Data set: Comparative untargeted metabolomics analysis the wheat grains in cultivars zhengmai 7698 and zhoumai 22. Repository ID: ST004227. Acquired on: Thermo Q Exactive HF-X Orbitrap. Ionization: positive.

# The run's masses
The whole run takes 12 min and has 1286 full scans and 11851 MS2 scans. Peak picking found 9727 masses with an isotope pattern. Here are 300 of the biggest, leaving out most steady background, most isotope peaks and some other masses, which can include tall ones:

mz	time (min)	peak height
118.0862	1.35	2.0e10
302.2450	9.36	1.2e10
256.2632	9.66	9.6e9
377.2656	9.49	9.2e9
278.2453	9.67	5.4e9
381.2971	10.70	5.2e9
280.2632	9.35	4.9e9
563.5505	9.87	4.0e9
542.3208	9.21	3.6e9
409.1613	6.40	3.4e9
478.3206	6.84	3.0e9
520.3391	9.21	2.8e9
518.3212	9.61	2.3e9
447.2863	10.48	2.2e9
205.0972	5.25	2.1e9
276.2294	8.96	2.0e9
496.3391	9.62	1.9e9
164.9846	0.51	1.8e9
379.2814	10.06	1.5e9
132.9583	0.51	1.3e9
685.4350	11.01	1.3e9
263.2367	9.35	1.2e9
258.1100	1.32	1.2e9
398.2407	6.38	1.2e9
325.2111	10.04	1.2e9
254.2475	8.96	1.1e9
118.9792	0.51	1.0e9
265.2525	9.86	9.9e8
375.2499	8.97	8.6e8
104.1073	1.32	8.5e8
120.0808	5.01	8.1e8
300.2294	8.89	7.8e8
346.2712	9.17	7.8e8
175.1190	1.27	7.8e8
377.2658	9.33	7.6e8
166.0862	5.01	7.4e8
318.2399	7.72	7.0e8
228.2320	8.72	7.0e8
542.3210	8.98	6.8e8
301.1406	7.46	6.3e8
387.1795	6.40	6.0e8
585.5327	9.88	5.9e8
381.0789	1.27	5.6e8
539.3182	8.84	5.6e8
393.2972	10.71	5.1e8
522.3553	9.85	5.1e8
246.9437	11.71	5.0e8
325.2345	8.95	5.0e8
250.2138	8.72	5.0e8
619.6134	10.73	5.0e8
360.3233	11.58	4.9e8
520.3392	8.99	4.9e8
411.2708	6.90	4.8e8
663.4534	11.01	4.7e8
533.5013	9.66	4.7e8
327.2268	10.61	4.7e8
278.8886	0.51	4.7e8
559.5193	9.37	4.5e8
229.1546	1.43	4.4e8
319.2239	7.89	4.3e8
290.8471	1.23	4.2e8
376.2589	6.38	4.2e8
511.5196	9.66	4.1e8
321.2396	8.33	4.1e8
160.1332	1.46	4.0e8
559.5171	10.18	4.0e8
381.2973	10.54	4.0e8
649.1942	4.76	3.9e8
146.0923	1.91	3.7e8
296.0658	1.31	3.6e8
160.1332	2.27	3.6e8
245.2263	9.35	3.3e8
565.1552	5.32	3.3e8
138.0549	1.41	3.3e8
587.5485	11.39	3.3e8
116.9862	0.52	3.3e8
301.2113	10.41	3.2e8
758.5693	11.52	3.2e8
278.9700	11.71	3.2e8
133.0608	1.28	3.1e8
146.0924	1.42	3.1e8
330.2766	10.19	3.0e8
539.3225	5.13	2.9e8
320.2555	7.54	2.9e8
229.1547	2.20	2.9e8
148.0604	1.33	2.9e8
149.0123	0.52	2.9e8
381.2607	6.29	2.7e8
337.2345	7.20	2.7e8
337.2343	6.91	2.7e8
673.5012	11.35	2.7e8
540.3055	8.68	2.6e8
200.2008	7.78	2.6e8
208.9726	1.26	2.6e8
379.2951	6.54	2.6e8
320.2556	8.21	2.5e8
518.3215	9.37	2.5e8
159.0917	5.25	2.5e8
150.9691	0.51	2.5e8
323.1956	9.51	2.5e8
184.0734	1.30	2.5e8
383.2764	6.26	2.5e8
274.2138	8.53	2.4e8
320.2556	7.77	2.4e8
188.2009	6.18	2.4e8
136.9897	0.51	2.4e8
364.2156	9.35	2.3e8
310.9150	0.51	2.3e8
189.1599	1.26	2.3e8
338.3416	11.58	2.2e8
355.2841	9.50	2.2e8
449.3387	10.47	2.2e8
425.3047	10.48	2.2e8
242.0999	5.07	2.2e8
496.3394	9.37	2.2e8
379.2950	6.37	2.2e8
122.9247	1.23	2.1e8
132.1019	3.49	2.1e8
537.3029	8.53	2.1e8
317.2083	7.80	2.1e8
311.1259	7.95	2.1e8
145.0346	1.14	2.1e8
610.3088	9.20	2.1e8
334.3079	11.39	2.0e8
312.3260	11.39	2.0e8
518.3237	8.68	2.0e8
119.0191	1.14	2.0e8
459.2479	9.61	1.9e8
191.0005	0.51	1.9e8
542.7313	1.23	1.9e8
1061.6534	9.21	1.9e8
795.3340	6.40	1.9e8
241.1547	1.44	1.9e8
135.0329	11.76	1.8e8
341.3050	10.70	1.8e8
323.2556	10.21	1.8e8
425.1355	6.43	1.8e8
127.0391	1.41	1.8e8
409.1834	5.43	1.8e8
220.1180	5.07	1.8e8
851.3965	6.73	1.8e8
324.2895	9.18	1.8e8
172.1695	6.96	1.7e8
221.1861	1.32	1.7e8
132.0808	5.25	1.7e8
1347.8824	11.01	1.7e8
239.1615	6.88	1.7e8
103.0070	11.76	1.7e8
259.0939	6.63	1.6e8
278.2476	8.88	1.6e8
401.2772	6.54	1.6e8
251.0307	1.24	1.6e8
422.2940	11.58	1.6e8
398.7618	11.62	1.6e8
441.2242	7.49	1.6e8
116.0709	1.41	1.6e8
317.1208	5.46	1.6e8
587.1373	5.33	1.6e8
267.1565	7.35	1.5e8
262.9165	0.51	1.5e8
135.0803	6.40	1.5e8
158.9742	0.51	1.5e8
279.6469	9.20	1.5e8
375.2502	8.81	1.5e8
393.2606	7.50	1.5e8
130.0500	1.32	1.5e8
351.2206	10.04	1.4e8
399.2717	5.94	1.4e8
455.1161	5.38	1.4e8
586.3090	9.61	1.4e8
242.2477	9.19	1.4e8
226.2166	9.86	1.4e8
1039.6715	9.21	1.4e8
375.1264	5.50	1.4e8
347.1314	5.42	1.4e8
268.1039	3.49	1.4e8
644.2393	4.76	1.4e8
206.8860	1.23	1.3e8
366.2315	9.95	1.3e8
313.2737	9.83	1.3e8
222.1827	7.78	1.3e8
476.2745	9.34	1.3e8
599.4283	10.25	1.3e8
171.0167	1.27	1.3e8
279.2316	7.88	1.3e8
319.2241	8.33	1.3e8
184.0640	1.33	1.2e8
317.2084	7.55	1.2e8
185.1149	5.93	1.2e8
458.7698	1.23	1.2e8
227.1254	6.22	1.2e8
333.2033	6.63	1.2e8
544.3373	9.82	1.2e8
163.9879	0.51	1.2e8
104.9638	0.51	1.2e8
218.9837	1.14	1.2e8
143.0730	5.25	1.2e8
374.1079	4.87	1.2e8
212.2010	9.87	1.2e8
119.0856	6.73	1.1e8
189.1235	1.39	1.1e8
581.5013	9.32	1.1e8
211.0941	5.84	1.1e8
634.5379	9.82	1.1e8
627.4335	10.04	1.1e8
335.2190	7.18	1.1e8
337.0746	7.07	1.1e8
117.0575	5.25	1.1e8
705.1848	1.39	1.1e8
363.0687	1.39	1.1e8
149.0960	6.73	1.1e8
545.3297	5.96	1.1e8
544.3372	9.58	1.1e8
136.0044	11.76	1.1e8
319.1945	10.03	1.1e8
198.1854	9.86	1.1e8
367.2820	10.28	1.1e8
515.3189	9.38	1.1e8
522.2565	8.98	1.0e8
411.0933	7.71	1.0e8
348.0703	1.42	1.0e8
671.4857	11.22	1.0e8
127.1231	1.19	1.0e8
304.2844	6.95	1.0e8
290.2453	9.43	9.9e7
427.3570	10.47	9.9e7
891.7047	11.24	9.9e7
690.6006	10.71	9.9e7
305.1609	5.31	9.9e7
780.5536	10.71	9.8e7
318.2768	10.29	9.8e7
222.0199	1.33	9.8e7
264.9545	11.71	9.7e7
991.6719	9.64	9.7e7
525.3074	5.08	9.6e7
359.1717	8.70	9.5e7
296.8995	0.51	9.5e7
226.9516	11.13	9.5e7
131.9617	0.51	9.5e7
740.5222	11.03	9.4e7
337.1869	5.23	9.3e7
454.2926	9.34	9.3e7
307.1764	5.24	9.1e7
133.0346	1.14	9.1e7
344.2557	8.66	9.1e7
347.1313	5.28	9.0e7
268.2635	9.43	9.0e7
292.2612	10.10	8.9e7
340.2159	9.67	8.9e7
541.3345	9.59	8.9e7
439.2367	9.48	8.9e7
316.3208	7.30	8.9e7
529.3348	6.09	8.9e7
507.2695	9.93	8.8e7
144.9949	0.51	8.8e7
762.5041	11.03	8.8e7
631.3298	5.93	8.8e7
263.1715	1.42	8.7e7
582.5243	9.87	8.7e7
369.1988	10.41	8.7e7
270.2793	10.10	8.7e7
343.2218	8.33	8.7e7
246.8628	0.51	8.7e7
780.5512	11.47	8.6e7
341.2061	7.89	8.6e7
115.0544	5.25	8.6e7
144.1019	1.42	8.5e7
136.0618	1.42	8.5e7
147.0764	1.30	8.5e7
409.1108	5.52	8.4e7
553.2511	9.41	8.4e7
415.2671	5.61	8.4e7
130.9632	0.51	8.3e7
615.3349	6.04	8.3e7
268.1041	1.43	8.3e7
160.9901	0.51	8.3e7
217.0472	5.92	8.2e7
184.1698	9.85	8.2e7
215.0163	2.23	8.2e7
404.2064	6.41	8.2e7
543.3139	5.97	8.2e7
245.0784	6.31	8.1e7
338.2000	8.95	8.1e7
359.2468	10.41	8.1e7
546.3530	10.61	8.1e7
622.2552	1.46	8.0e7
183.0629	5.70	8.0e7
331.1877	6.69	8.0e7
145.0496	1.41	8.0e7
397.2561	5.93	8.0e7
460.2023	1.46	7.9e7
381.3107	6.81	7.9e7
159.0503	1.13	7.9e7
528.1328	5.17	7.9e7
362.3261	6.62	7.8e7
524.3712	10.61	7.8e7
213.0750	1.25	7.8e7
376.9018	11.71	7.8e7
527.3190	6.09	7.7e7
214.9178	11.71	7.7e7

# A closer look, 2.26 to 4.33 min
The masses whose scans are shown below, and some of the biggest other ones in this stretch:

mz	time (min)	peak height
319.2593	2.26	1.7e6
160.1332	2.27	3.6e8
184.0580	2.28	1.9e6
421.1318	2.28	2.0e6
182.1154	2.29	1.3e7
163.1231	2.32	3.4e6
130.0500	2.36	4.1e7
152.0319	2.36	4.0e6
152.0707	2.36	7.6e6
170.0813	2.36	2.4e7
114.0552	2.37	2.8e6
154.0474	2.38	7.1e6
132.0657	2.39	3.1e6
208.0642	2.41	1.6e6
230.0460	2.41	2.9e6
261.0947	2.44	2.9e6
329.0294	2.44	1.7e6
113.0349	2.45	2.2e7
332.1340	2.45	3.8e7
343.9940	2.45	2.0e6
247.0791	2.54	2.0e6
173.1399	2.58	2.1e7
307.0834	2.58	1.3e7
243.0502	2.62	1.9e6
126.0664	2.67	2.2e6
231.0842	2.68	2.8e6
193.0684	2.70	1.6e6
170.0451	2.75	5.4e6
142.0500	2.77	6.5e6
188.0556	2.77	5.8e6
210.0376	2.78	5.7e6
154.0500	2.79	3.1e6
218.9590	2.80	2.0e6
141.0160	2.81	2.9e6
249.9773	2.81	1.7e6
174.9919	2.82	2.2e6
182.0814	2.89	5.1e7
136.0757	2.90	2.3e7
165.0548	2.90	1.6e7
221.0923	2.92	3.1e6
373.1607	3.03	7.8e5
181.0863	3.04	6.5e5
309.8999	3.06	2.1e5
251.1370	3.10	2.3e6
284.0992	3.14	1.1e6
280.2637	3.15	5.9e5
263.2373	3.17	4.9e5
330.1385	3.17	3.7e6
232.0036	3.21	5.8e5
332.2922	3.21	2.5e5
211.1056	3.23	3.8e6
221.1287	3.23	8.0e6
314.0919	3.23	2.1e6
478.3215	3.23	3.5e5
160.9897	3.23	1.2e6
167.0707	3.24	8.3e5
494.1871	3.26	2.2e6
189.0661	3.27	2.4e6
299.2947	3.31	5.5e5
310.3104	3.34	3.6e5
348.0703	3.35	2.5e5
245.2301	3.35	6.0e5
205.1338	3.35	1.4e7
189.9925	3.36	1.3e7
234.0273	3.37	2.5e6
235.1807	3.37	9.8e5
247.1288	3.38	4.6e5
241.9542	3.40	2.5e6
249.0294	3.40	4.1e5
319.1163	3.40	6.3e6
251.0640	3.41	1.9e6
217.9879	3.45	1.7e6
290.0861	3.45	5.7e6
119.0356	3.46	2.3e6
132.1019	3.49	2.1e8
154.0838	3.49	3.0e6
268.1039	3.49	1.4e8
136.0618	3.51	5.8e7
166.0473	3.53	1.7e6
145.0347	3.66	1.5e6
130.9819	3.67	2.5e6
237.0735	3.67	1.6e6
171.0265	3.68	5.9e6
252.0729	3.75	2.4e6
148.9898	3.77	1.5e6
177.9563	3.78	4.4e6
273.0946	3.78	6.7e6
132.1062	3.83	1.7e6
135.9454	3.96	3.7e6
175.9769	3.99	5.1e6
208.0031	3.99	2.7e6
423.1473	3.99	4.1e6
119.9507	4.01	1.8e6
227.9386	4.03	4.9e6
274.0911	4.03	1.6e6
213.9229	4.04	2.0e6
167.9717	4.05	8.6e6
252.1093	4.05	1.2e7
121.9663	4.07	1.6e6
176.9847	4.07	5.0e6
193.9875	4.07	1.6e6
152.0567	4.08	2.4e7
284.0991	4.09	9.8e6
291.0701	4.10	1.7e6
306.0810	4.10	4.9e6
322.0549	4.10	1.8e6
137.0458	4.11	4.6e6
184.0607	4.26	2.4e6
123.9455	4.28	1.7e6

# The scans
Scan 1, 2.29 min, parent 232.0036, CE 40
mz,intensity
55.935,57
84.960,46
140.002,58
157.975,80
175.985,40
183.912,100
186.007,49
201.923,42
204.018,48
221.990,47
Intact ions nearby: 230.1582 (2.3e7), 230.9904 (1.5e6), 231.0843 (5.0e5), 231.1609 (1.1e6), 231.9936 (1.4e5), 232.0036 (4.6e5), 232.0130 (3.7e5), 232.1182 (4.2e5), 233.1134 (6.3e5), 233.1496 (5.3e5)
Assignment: Likely inorganic or metal-containing ion. The spectrum may be mixed.

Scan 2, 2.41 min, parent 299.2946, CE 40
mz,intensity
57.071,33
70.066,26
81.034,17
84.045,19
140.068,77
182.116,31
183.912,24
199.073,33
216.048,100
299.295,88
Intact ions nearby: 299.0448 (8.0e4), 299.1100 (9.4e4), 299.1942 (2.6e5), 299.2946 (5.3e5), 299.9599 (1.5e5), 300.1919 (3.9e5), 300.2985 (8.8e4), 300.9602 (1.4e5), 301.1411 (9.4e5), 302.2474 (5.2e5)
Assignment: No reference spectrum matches. Formula: undetermined. Low-mass fragments fit 84.045 C4H6NO+, 81.034 C5H5O+, 70.066 C4H8N+, 57.071 C4H9+. Possible markers: 84.045 (glutamate or glutamine fragment), 70.066 (proline immonium). The spectrum may be mixed.

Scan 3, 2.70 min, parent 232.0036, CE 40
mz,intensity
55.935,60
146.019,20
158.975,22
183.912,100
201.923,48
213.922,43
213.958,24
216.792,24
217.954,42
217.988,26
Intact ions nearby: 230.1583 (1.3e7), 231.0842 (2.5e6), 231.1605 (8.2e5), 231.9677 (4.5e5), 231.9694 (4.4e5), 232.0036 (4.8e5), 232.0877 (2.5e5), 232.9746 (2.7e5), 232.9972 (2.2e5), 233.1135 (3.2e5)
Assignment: Likely inorganic or metal-containing ion. The spectrum may be mixed.

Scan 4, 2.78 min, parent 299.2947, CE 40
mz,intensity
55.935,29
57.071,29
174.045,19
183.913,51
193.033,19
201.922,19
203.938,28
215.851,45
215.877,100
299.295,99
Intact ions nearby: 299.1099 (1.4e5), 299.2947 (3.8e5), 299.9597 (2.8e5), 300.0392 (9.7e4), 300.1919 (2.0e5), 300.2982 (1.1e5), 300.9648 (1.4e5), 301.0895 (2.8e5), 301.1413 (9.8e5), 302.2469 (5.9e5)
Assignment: Ion formula probably C19H39O2+. A better scan would help confirm this. Much of the strong signal is not assigned to this ion. The spectrum may be mixed.

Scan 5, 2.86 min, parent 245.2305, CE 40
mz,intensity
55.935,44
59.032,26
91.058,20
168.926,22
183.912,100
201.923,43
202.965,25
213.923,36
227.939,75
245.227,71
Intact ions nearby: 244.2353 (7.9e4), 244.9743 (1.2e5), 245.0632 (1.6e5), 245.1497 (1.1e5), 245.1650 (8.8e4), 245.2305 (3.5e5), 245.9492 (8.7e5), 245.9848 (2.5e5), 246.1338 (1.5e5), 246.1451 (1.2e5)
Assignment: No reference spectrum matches. Formula: undetermined. The spectrum may be mixed.

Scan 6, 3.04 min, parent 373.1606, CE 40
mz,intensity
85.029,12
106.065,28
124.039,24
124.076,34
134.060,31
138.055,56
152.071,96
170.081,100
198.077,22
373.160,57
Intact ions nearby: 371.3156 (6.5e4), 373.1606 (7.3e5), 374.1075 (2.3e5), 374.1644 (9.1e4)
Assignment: C16H25N2O8+; most likely C16H24N2O8 as [M+H]+. No structure assigned.
Chance of each structure for C16H24N2O8 [M+H]+: CC(=O)NC1C(OCc2cnc(C)c(O)c2CO)OC(CO)C(O)C1O: 0.48; CC(=O)NC1C(OCc2c(CO)cnc(C)c2O)OC(CO)C(O)C1O: 0.11; other: 0.41
Peak assignments: 85.029 C4H5O2+; 106.065 C7H8N+; 124.039 C6H6NO2+; 124.076 C7H10NO+; 134.060 C8H8NO+; 138.055 C7H8NO2+; 152.071 C8H10NO2+; 170.081 C8H12NO3+; 198.077 C9H12NO4+; 373.160 C16H25N2O8+ precursor

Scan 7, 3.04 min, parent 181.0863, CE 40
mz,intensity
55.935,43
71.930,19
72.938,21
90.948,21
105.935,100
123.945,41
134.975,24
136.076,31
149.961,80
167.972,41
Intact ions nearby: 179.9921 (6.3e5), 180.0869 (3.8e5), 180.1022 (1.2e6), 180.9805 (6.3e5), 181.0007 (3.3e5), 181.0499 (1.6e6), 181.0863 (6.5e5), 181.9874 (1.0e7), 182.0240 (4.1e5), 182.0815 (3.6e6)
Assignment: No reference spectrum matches. Formula: undetermined. The spectrum may be mixed.

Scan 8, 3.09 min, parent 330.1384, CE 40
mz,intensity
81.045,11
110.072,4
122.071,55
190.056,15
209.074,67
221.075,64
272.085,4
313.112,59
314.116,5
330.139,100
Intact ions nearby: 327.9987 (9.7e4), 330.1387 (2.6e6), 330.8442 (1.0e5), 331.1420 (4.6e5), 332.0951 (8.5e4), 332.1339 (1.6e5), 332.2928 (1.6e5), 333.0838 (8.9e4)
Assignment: C16H20N5OS+ fits the precursor's mass; [M+H]+ of C16H19N5OS. Structure not assigned.
Peak assignments: 81.045 C4H5N2+; 110.072 C5H8N3+; 122.071 C6H8N3+; 190.056 C10H10N2S+•; 209.074 C10H13N2OS+; 221.075 C11H13N2OS+; 272.085 C14H14N3OS+ (loss of C2H6N2); 313.112 C16H17N4OS+ (loss of NH3); 330.139 C16H20N5OS+ precursor

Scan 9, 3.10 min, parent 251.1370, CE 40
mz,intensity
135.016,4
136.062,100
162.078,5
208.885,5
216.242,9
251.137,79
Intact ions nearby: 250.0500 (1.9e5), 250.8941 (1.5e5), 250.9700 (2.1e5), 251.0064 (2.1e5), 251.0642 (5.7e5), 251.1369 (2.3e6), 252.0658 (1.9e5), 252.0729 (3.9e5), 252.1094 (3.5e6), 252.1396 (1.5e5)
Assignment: Composition C11H20N2NaO3+; not identified further. This ion alone may not settle the call.
Peak assignments: 135.016 C4H4N2NaO2+; 251.137 C11H20N2NaO3+ precursor

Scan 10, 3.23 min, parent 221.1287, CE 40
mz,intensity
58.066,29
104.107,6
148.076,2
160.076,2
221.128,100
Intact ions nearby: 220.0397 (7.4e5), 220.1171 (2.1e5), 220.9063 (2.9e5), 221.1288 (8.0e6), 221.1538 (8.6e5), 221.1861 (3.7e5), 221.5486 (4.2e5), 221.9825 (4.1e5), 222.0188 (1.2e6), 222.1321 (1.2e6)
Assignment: C12H17N2O2+; most likely C12H16N2O2 as [M+H]+. No structure assigned.
Chance of each structure for C12H16N2O2 [M+H]+: O=c1cccc2n1CC1CC2CN(CO)C1: 0.46; C[N+]1([O-])CC2CC(C1)c1cccc(=O)n1C2: 0.03; other: 0.51
Peak assignments: 58.066 C3H8N+; 148.076 C9H10NO+ (loss of C3H7NO); 160.076 C10H10NO+ (loss of C2H7NO); 221.128 C12H17N2O2+ precursor

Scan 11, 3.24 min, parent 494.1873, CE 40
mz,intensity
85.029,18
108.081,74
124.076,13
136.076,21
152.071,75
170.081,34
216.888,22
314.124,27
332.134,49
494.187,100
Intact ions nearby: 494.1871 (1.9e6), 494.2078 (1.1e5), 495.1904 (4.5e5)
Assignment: Composition C20H32NO13+; not identified further. Likely class: Pyridines and derivatives.
Peak assignments: 85.029 C4H5O2+; 108.081 C7H10N+; 124.076 C7H10NO+; 136.076 C8H10NO+; 152.071 C8H10NO2+; 170.081 C8H12NO3+; 314.124 C14H20NO7+; 332.134 C14H22NO8+; 494.187 C20H32NO13+ precursor

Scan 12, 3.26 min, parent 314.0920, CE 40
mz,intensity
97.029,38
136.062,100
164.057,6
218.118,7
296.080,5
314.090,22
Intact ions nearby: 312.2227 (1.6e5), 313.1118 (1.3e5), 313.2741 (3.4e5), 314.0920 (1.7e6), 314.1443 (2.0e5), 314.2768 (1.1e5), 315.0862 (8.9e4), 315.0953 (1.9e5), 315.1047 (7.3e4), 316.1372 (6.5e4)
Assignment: Formula C11H15N5O4S, ion [M+H]+. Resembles 5'-Deoxy-5'-(methylsulfinyl)adenosine (CS(=O)CC1OC(n2cnc3c(N)ncnc32)C(O)C1O) but not peak for peak; possibly an isomer.
Peak assignments: 97.029 C5H5O2+; 136.062 C5H6N5+; 164.057 C6H6N5O+; 314.090 C11H16N5O4S+ precursor

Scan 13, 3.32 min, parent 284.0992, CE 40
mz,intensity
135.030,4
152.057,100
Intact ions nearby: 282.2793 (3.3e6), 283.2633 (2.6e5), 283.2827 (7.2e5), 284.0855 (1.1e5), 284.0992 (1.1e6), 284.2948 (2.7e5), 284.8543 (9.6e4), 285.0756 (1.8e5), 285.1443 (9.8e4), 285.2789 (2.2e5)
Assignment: C10H14N5O5+; most likely C10H13N5O5 as [M+H]+. No structure assigned. This ion alone may not settle the call.
Peak assignments: 152.057 C5H6N5O+

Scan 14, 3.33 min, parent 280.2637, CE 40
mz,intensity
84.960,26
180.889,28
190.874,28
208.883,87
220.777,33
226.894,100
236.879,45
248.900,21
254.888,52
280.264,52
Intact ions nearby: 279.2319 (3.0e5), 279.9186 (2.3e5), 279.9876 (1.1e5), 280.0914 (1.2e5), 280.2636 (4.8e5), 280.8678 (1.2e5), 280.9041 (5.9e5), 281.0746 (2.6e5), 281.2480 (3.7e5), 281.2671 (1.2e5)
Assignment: Ion formula probably C18H34NO+. This spectrum alone may not be enough to confirm it. Much of the strong signal is not assigned to this ion. The spectrum may be mixed.

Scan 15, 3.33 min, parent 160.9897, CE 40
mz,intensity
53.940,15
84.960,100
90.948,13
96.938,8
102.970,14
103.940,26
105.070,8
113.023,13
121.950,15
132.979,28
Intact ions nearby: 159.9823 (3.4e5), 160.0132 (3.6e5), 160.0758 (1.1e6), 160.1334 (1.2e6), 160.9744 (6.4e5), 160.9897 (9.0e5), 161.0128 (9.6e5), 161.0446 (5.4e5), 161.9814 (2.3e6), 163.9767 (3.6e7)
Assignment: Likely inorganic or metal-containing ion. The spectrum may be mixed.

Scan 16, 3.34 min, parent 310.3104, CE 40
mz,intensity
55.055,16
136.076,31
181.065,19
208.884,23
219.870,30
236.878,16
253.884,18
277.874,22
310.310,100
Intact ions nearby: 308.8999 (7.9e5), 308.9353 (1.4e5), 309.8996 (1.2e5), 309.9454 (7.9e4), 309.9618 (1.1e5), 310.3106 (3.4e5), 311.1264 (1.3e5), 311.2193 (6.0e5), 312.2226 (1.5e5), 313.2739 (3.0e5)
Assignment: Ion formula probably C20H40NO+.

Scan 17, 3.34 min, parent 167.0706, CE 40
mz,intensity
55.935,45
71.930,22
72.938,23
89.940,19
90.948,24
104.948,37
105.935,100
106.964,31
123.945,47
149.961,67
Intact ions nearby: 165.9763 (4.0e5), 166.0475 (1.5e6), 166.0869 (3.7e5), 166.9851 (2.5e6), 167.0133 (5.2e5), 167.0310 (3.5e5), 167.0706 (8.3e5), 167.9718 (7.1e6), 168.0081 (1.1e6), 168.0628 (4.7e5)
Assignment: Likely inorganic or metal-containing ion. The spectrum may be mixed.

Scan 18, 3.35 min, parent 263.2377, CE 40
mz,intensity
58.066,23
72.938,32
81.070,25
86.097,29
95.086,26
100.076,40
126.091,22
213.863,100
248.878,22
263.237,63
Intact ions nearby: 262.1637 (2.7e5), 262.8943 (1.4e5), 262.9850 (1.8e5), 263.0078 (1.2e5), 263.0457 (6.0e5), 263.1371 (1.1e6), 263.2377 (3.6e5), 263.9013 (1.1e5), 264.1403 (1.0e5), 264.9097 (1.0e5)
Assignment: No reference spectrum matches. Formula: undetermined. Low-mass fragments fit 95.086 C7H11+, 81.070 C6H9+, 58.066 C3H8N+. The spectrum may be mixed.

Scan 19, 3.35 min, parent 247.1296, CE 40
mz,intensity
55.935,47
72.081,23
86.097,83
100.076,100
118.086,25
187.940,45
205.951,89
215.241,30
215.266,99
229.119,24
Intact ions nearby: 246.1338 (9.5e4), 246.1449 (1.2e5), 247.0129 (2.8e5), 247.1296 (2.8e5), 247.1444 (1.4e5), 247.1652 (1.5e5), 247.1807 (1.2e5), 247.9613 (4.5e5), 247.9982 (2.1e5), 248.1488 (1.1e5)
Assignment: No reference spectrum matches. Formula: undetermined. Low-mass fragments fit 118.086 C5H12NO2+, 100.076 C5H10NO+, 86.097 C5H12N+, 72.081 C4H10N+. Possible markers: 86.097 (leucine or isoleucine immonium). The spectrum may be mixed.

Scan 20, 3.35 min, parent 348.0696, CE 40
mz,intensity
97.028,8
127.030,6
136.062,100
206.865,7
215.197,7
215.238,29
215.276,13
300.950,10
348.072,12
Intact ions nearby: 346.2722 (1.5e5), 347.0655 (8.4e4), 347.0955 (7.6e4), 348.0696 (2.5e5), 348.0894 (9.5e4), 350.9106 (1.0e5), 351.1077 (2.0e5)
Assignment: Tentatively adenosine 5'-monophosphate, Nc1ncnc2c1ncn2C1OC(COP(=O)(O)O)C(O)C1O (C10H14N5O7P, [M+H]+).
Chance of each structure for C10H14N5O7P [M+H]+: adenosine 5'-monophosphate, Nc1ncnc2c1ncn2C1OC(COP(=O)(O)O)C(O)C1O: 0.61; other: 0.39
Peak assignments: 97.028 C5H5O2+; 136.062 C5H6N5+; 348.072 C10H15N5O7P+ precursor

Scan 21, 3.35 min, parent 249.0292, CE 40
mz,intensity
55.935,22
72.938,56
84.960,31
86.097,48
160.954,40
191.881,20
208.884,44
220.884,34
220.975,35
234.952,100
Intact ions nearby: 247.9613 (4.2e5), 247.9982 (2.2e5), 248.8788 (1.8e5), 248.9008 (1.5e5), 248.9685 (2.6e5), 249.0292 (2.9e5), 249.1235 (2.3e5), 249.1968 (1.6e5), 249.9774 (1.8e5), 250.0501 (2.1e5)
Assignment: Likely inorganic or metal-containing ion. The spectrum may be mixed.

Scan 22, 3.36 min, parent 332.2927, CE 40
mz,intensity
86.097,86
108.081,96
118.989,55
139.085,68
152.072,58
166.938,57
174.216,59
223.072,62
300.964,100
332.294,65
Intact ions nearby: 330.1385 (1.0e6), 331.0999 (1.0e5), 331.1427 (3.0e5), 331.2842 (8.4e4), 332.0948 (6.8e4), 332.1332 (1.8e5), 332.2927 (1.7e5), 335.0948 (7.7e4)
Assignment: Ion formula probably C20H39NNaO+. This ion alone may not settle the call. Much of the strong signal is not assigned to this ion. The spectrum may be mixed.

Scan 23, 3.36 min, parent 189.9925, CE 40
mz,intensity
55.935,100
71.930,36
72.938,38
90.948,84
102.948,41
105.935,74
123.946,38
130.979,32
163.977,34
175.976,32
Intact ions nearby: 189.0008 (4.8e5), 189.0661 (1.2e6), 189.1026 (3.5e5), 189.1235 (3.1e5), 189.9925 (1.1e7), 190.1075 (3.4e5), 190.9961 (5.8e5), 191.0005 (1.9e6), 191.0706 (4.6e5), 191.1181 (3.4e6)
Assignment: Likely inorganic or metal-containing ion.

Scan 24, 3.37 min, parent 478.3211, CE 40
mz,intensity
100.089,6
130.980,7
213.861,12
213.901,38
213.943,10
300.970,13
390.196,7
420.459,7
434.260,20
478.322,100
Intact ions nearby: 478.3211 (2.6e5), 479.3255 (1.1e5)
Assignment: Ion formula probably C33H40N3+.

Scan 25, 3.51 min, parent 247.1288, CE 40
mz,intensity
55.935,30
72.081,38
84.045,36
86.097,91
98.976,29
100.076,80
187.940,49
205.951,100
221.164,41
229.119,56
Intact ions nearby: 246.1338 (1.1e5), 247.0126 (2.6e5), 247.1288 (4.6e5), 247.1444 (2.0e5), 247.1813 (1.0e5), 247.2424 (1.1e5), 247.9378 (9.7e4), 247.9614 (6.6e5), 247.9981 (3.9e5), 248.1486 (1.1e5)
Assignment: Ion formula probably C10H19N2O5+. This spectrum alone may not be enough to confirm it. The spectrum may be mixed.

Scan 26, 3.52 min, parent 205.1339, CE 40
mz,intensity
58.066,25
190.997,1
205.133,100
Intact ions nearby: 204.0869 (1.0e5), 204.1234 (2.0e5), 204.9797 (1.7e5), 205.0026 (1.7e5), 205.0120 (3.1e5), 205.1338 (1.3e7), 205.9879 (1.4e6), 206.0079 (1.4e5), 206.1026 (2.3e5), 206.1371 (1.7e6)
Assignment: C12H17N2O+; most likely C12H16N2O as [M+H]+. No structure assigned.
Chance of each structure for C12H16N2O [M+H]+: N-Methylcytisine, CN1CC2CC(C1)c1cccc(=O)n1C2: 0.49; other: 0.51
Peak assignments: 58.066 C3H8N+; 205.133 C12H17N2O+ precursor

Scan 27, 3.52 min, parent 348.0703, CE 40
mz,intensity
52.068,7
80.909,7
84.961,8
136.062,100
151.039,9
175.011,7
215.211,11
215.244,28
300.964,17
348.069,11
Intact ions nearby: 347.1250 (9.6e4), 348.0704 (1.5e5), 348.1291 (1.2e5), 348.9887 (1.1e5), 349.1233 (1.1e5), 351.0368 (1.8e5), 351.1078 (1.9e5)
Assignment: C10H15N5O7P+; most likely C10H14N5O7P as [M+H]+. No structure assigned.
Peak assignments: 136.062 C5H6N5+; 348.069 C10H15N5O7P+ precursor

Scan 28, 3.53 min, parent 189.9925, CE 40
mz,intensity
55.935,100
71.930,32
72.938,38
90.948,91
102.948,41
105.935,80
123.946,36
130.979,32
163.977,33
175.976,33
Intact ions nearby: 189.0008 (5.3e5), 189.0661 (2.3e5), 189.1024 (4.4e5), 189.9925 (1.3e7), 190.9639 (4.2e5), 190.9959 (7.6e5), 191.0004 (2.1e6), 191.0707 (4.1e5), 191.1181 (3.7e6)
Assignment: Likely inorganic or metal-containing ion.

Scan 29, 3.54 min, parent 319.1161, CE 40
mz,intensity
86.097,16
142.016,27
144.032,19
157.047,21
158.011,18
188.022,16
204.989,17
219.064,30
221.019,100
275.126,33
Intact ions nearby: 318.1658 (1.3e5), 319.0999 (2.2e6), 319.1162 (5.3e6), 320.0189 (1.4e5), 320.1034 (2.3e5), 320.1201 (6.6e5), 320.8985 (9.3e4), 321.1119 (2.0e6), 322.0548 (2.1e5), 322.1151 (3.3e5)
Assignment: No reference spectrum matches. Formula: undetermined. Losses from the precursor: CO2 to 275.126. Low-mass fragments fit 86.097 C5H12N+. Possible markers: 86.097 (leucine or isoleucine immonium).

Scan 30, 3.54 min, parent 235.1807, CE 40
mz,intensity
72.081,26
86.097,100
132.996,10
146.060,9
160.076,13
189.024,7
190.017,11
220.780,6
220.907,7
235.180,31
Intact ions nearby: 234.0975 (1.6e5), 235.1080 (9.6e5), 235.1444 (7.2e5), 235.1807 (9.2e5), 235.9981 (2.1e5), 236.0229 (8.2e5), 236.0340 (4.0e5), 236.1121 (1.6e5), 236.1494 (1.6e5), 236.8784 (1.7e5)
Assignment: C14H23N2O+; most likely C14H22N2O as [M+H]+. No structure assigned. The spectrum may be mixed.
Peak assignments: 72.081 C4H10N+; 86.097 C5H12N+; 235.180 C14H23N2O+ precursor

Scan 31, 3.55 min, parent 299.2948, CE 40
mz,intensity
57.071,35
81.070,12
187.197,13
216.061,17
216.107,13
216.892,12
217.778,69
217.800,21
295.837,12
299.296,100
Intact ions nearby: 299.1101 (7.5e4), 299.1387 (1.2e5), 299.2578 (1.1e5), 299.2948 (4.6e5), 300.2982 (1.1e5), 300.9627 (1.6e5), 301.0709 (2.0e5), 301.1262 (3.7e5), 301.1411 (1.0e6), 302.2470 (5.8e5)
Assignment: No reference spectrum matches. Formula: undetermined. Low-mass fragments fit 81.070 C6H9+, 57.071 C4H9+.

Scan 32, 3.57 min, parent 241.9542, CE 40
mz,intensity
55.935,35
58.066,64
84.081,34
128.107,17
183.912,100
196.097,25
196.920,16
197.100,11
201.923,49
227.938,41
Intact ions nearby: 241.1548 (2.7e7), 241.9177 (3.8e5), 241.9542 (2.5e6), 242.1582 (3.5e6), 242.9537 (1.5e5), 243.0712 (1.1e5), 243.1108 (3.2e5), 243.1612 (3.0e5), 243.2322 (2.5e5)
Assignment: Probably not a sample metabolite as such: iron adduct ion, FeC4H10O6S+. The spectrum may be mixed.

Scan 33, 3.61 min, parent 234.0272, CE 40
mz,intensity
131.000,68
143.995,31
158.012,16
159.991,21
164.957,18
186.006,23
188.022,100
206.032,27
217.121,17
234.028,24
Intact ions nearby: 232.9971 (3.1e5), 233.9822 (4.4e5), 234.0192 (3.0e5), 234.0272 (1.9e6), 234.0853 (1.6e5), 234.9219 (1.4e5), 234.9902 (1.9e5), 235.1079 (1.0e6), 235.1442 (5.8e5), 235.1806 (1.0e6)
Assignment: Probably not a sample metabolite as such: nickel adduct ion, NiC7H14NO4+.

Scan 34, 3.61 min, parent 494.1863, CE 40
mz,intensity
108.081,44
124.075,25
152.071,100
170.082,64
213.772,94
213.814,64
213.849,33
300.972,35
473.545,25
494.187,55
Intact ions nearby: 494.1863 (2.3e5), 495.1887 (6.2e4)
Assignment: Ion formula probably C20H32NO13+.
Chance of each structure for C20H31NO13 [M+H]+: Cc1ncc(COC2OC(CO)C(OC3OC(CO)C(O)C(O)C3O)C(O)C2O)c(CO)c1O: 0.07; Cc1ncc(CO)c(COC2OC(COC3OC(CO)C(O)C(O)C3O)C(O)C(O)C2O)c1O: 0.06; Cc1ncc(COC2(COC3(CO)OC(CO)C(O)C3O)OC(CO)C(O)C2O)c(CO)c1O: 0.04; Cc1ncc(COC2OC(COC3OC(CO)C(O)C(O)C3O)C(O)C(O)C2O)c(CO)c1O (in silico): 0.03; other: 0.80
Peak assignments: 108.081 C7H10N+; 124.075 C7H10NO+; 152.071 C8H10NO2+; 170.082 C8H12NO3+; 494.187 C20H32NO13+ precursor

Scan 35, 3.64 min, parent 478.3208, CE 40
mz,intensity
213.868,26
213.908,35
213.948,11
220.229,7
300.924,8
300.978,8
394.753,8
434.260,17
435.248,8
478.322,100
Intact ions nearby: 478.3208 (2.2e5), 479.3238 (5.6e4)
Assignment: Ion formula probably C33H40N3+. A better scan would help confirm this.

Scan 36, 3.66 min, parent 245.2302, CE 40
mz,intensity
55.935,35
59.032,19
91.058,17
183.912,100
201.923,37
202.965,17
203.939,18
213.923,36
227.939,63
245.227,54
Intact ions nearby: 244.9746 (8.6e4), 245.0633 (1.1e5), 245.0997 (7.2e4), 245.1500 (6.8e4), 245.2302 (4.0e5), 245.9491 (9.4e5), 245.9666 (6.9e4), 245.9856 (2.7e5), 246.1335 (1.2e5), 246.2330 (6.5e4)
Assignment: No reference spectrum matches. Formula: undetermined. The spectrum may be mixed.

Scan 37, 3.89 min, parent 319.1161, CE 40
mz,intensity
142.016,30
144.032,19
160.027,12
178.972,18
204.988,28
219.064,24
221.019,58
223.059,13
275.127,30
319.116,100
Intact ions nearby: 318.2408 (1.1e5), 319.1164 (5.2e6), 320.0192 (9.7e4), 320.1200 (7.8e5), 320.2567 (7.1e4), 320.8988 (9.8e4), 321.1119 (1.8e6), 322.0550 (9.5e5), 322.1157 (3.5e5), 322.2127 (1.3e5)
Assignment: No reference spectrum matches. Formula: undetermined. Losses from the precursor: CO2 to 275.127.

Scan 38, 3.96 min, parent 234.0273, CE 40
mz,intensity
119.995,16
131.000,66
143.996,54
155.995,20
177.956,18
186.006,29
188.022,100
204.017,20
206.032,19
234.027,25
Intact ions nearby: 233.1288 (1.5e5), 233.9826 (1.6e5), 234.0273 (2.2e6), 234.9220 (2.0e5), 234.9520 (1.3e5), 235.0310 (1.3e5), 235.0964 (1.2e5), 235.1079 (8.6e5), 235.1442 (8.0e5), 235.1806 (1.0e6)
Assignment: Probably not a sample metabolite as such: nickel adduct ion, NiC7H14NO4+.

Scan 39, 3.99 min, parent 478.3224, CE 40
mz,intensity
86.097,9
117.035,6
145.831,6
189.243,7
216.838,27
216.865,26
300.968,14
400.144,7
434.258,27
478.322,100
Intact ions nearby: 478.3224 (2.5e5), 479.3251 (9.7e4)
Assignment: Ion formula probably C33H40N3+. A better scan would help confirm this.

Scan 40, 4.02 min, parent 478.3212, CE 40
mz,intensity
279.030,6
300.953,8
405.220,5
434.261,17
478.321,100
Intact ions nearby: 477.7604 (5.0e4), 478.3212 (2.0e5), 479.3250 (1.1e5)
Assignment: Ion formula probably C33H40N3+.

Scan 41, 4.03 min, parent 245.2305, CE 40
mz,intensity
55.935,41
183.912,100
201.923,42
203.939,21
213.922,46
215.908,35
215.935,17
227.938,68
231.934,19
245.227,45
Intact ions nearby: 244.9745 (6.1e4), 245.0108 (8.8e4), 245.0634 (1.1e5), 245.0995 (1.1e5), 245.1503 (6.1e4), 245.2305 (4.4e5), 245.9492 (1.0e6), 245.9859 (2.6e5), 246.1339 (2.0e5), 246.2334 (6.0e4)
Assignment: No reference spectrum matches. Formula: undetermined. The spectrum may be mixed.

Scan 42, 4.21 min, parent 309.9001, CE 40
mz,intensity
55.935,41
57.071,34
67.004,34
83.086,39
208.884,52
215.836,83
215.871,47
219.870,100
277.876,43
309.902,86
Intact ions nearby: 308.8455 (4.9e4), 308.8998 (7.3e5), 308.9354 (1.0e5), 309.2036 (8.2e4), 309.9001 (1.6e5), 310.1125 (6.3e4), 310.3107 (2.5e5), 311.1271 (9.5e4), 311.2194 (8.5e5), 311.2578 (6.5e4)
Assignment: Likely inorganic or metal-containing ion. The spectrum may be mixed.

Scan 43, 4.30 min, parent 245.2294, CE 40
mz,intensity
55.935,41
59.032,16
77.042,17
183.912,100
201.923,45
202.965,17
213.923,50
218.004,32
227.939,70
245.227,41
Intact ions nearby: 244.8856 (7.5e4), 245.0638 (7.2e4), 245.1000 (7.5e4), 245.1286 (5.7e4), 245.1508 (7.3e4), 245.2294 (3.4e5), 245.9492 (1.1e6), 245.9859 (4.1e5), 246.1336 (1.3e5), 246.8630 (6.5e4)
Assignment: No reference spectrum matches. Formula: undetermined. The spectrum may be mixed.

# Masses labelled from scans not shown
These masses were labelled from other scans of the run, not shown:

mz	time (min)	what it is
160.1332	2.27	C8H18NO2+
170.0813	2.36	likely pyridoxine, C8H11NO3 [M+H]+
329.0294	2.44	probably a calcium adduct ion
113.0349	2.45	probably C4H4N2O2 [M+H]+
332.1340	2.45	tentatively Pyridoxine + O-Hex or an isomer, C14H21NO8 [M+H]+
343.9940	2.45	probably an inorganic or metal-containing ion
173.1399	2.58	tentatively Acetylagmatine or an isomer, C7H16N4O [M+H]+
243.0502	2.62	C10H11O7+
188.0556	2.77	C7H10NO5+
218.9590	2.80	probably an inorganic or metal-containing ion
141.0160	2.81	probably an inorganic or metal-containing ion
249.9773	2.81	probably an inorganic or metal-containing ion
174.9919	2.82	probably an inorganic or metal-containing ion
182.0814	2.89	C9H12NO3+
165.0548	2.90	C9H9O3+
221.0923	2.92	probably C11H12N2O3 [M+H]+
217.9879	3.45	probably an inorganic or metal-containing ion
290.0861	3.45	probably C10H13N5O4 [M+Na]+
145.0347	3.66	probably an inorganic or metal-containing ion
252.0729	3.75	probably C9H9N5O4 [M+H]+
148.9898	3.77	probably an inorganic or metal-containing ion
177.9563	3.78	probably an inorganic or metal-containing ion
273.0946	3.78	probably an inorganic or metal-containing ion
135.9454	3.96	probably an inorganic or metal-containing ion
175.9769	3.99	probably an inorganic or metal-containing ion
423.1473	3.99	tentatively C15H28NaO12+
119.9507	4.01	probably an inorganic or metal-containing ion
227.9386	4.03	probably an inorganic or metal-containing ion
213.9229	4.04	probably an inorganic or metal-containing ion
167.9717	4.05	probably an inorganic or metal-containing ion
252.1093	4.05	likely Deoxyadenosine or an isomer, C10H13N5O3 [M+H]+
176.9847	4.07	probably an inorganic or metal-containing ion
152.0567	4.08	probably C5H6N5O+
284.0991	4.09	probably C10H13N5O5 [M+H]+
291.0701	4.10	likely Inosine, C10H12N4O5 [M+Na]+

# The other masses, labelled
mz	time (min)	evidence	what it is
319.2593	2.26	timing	probably [2M+H]+ of the molecule that gives 160.1332 (C8H17NO2)
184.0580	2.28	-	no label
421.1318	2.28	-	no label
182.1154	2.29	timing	probably [M+Na]+ of the molecule that gives 160.1332 (C8H17NO2)
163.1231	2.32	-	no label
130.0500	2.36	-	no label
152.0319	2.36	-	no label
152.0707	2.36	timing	probably [M+H-H2O]+ of the molecule that gives 170.0813 (likely pyridoxine)
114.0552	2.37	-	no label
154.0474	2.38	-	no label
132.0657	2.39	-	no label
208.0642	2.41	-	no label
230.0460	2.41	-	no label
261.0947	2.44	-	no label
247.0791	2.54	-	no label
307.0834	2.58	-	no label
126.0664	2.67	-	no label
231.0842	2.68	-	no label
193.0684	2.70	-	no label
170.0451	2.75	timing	probably [M+H-H2O]+ of the molecule that gives 188.0556 (C7H9NO5)
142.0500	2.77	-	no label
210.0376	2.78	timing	probably [M+Na]+ of the molecule that gives 188.0556 (C7H9NO5)
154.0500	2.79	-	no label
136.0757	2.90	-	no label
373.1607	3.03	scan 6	probably C16H24N2O8 [M+H]+
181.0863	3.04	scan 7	no label
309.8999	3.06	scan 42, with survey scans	probably an isotope peak of 308.8998
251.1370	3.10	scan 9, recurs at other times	probably C11H20N2NaO3+ (perhaps background, or a peak's tail)
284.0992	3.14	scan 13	probably C10H13N5O5 [M+H]+
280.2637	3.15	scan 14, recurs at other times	tentatively C18H34NO+ (the spectrum may be mixed) (perhaps background, or a peak's tail)
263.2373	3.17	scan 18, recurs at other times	no label (perhaps background, or a peak's tail)
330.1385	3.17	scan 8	probably C16H19N5OS [M+H]+
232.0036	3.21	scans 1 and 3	probably an inorganic or metal-containing ion
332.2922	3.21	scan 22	tentatively C20H39NNaO+ (the spectrum may be mixed)
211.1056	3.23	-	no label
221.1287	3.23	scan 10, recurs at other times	probably C12H16N2O2 [M+H]+ (perhaps background, or a peak's tail)
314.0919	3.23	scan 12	tentatively 5'-Deoxy-5'-(methylsulfinyl)adenosine or an isomer, C11H15N5O4S [M+H]+
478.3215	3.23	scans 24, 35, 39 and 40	tentatively C33H40N3+
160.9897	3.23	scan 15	probably an inorganic or metal-containing ion
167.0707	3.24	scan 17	probably an inorganic or metal-containing ion
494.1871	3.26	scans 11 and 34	C20H32NO13+
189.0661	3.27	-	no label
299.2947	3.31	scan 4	tentatively C19H39O2+ (the spectrum may be mixed)
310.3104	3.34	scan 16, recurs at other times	tentatively C20H40NO+ (perhaps background, or a peak's tail)
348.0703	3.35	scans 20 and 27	tentatively adenosine 5'-monophosphate, C10H14N5O7P [M+H]+
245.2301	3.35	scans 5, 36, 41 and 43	no label
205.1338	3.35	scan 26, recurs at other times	probably C12H16N2O [M+H]+ (perhaps background, or a peak's tail)
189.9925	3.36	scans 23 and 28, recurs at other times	probably an inorganic or metal-containing ion (perhaps background, or a peak's tail)
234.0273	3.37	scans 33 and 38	probably a nickel adduct ion
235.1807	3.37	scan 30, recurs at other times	probably C14H22N2O [M+H]+ (the spectrum may be mixed) (perhaps background, or a peak's tail)
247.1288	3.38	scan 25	tentatively C10H19N2O5+ (the spectrum may be mixed)
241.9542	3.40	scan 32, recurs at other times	probably an iron adduct ion (perhaps background, or a peak's tail)
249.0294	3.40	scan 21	probably an inorganic or metal-containing ion
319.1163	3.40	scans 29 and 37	no label
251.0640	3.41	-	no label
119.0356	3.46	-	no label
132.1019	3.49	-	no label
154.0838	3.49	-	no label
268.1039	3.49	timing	probably [M+H]+ of the molecule that gives 290.0861 (C10H13N5O4)
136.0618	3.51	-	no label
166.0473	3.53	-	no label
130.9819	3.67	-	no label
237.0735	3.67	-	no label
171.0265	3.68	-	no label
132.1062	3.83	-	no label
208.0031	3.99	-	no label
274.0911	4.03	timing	probably [M+Na]+ of the molecule that gives 252.1093 (likely Deoxyadenosine or an isomer)
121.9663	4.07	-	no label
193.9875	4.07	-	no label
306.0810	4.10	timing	probably [M+Na]+ of the molecule that gives 284.0991 (C10H13N5O5)
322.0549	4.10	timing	probably [M+K]+ of the molecule that gives 284.0991 (C10H13N5O5)
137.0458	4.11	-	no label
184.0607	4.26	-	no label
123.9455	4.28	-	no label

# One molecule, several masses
- At 2.27 min, 3 masses probably come from one molecule, C8H17NO2: 160.1332 [M+H]+, 182.1154 [M+Na]+ and 319.2593 [2M+H]+.
- At 2.36 min, 2 masses probably come from one molecule, likely pyridoxine (C8H11NO3): 170.0813 [M+H]+ and 152.0707 [M+H-H2O]+.
- At 2.77 min, 3 masses probably come from one molecule, C7H9NO5: 188.0556 [M+H]+, 210.0376 [M+Na]+ and 170.0451 [M+H-H2O]+.
- At 3.45 min, 2 masses probably come from one molecule, C10H13N5O4: 290.0861 [M+Na]+ and 268.1039 [M+H]+.
- At 4.05 min, 2 masses probably come from one molecule, likely Deoxyadenosine or an isomer (C10H13N5O3): 252.1093 [M+H]+ and 274.0911 [M+Na]+.
- At 4.09 min, 3 masses probably come from one molecule, C10H13N5O5: 284.0991 [M+H]+, 306.0810 [M+Na]+ and 322.0549 [M+K]+.